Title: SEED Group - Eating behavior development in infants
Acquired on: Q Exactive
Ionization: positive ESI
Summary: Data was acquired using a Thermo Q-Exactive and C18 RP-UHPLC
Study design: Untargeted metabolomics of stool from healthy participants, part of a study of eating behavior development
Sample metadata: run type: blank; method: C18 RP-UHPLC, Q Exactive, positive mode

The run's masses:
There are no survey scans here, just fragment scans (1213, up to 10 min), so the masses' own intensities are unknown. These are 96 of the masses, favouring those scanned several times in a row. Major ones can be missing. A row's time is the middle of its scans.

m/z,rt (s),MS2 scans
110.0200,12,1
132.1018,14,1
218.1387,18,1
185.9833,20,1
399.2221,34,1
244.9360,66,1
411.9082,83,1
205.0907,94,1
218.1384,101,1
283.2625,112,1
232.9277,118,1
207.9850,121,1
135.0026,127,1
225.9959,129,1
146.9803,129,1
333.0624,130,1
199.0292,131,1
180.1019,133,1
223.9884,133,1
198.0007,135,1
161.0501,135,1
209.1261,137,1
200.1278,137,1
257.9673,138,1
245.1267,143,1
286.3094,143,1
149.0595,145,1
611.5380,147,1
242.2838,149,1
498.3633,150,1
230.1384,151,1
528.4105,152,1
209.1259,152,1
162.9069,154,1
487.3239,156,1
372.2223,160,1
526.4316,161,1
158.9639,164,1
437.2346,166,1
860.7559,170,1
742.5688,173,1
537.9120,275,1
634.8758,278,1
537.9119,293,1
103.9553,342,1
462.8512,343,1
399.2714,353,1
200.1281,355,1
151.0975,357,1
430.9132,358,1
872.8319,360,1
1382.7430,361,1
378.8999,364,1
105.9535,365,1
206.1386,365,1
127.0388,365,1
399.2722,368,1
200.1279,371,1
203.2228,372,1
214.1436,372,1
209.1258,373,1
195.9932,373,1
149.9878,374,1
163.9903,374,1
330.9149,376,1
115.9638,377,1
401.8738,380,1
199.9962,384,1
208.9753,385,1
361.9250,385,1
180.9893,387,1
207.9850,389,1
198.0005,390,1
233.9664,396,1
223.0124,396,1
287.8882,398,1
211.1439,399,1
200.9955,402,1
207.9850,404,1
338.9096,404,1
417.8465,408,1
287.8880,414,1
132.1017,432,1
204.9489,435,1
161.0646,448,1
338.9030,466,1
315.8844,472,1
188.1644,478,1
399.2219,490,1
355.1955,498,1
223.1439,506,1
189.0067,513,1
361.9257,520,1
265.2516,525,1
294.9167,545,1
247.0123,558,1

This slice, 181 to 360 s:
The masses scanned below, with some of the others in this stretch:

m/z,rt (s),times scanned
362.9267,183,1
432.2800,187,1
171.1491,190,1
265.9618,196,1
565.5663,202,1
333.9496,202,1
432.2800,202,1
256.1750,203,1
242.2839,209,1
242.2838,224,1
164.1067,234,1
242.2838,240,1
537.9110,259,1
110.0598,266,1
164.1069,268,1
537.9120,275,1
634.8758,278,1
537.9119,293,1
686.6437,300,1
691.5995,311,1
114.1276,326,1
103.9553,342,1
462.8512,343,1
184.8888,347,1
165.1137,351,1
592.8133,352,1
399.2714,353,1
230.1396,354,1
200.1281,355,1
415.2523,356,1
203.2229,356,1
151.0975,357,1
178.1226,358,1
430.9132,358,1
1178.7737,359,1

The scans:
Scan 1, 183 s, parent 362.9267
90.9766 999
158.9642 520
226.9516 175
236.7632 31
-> Reads as salt cluster ion.

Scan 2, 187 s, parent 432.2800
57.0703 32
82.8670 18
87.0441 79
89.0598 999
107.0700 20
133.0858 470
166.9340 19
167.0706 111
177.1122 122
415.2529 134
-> Losses from the precursor: NH3 to 415.2529. Assigned ions: 415.2529 C18H39O10+, 177.1122 C8H17O4+, 167.0706 C9H11O3+, 133.0858 C6H13O3+, 89.0598 C4H9O2+, 87.0441 C4H7O2+. Likely Nonaethylene glycol, OCCOCCOCCOCCOCCOCCOCCOCCOCCO (C18H38O10, [M+NH4]+). Likely class: Organooxygen compounds.
Ranked candidates for C18H38O10 [M+NH4]+: Nonaethylene glycol, OCCOCCOCCOCCOCCOCCOCCOCCOCCO 87%; something else 13%

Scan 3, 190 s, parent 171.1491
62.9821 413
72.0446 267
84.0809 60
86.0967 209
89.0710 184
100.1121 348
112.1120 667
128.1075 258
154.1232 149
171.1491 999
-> Losses from the precursor: NH3 to 154.1232. Fragments: 128.1075 C7H14NO+, 112.1120 C7H14N+, 100.1121 C6H14N+, 89.0710 C3H9N2O+, 86.0967 C5H12N+, 72.0446 C3H6NO+. C9H19N2O+; most likely C9H18N2O as [M+H]+. No structure assigned.

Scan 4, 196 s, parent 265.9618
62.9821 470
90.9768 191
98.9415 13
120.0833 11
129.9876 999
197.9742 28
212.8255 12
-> Reads as inorganic or metal-containing ion.

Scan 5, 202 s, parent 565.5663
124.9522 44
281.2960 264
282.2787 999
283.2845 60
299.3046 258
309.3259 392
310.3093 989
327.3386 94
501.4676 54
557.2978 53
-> Peaks explained: 327.3386 C20H43N2O+, 310.3093 C20H40NO+, 309.3259 C20H41N2+, 299.3046 C18H39N2O+, 282.2787 C18H36NO+, 281.2960 C18H37N2+. [M+H]+ of C36H72N2O2; a weak lead is N-[2-(hexadecanoylamino)ethyl]octadecanamide, CCCCCCCCCCCCCCCCCC(=O)NCCNC(=O)CCCCCCCCCCCCCCC or something close to it. Likely class: Fatty Acyls.

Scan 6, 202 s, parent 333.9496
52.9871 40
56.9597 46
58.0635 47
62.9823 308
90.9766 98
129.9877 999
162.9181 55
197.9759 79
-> Reads as inorganic or metal-containing ion.

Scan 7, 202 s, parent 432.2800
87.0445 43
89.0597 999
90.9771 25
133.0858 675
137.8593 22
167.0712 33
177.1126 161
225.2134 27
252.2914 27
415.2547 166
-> Losses from the precursor: NH3 to 415.2547. Assigned product ions: 133.0858 C6H13O3+, 89.0597 C4H9O2+. Likely Nonaethylene glycol, OCCOCCOCCOCCOCCOCCOCCOCCOCCO (C18H38O10, [M+NH4]+). Likely class: Organooxygen compounds.
Ranked candidates for C18H38O10 [M+NH4]+: Nonaethylene glycol, OCCOCCOCCOCCOCCOCCOCCOCCOCCO 88%; something else 12%

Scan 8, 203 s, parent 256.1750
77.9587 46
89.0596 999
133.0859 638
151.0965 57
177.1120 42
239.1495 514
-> Losses from the precursor: NH3 to 239.1495. Fragment formulas: 239.1495 C10H23O6+, 133.0859 C6H13O3+, 89.0596 C4H9O2+. [M+NH4]+ of C10H22O6; probably pentaethylene glycol, OCCOCCOCCOCCOCCO or a near isomer. Likely class: Organooxygen compounds.
Ranked candidates for C10H22O6 [M+NH4]+: pentaethylene glycol, OCCOCCOCCOCCOCCO 46%; something else 54%

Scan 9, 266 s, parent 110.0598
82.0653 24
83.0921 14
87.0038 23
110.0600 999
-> Losses from the precursor: CO to 82.0653. C6H8NO+; most likely C6H7NO as [M+H]+. No structure assigned.

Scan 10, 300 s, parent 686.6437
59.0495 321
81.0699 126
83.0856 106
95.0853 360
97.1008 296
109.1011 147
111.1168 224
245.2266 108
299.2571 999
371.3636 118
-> Assigned product ions: 299.2571 C18H35O3+, 95.0853 C7H11+, 59.0495 C3H7O+. C45H84NO3+; most likely C45H80O3 as [M+NH4]+. No structure assigned.

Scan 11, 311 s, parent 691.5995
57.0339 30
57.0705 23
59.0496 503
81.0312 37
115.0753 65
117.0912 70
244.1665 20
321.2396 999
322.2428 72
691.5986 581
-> Fragment formulas: 321.2396 C18H34NaO3+, 59.0496 C3H7O+. Tentative composition C45H80NaO3+.
Ranked candidates for C45H80O3 [M+Na]+: CCCCCCC(O)CC=CCCCCCCCC(=O)OC1CCC2(C)C(CCC3C2CCC2(C)C(C(C)CCCC(C)C)CCC32)C1 (in silico) 13%; something else 87%

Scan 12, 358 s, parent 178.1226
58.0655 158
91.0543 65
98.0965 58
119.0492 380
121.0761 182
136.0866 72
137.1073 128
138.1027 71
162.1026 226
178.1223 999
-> Losses from the precursor: C3H9N to 119.0492. Assigned product ions: 119.0492 C8H7O+, 98.0965 C6H12N+, 91.0543 C7H7+, 58.0655 C3H8N+. Ion formula C11H16NO+; adduct and structure open.

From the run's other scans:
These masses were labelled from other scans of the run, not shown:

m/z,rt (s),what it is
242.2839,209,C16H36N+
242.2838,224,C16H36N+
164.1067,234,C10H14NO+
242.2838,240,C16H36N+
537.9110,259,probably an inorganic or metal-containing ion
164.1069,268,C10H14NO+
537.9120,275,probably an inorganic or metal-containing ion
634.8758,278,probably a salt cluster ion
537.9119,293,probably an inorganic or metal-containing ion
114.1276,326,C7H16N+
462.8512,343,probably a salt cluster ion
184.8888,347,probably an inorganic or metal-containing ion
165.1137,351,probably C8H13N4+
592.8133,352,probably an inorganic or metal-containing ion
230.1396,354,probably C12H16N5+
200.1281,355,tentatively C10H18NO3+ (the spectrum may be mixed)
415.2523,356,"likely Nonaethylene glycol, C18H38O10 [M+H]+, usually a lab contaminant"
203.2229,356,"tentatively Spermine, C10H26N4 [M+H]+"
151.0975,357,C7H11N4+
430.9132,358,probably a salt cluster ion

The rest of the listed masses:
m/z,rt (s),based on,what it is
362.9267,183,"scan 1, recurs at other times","probably a salt cluster ion (perhaps background, or a peak's tail)"
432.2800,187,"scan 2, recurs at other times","likely Nonaethylene glycol, C18H38O10 [M+NH4]+, usually a lab contaminant (perhaps background, or a peak's tail)"
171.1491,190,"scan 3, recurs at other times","probably C9H18N2O [M+H]+ (perhaps background, or a peak's tail)"
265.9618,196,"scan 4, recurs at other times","probably an inorganic or metal-containing ion (perhaps background, or a peak's tail)"
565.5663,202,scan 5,"tentatively N-[2-(hexadecanoylamino)ethyl]octadecanamide or an isomer, C36H72N2O2 [M+H]+, usually a lab contaminant"
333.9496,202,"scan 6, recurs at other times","probably an inorganic or metal-containing ion (perhaps background, or a peak's tail)"
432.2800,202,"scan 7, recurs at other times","likely Nonaethylene glycol, C18H38O10 [M+NH4]+, usually a lab contaminant (perhaps background, or a peak's tail)"
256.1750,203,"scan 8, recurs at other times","likely pentaethylene glycol or an isomer, C10H22O6 [M+NH4]+, usually a lab contaminant (perhaps background, or a peak's tail)"
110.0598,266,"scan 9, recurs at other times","probably C6H7NO [M+H]+ (perhaps background, or a peak's tail)"
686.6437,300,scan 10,probably C45H80O3 [M+NH4]+
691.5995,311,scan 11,tentatively C45H80NaO3+
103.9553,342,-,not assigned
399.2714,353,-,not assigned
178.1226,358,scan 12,probably C11H16NO+
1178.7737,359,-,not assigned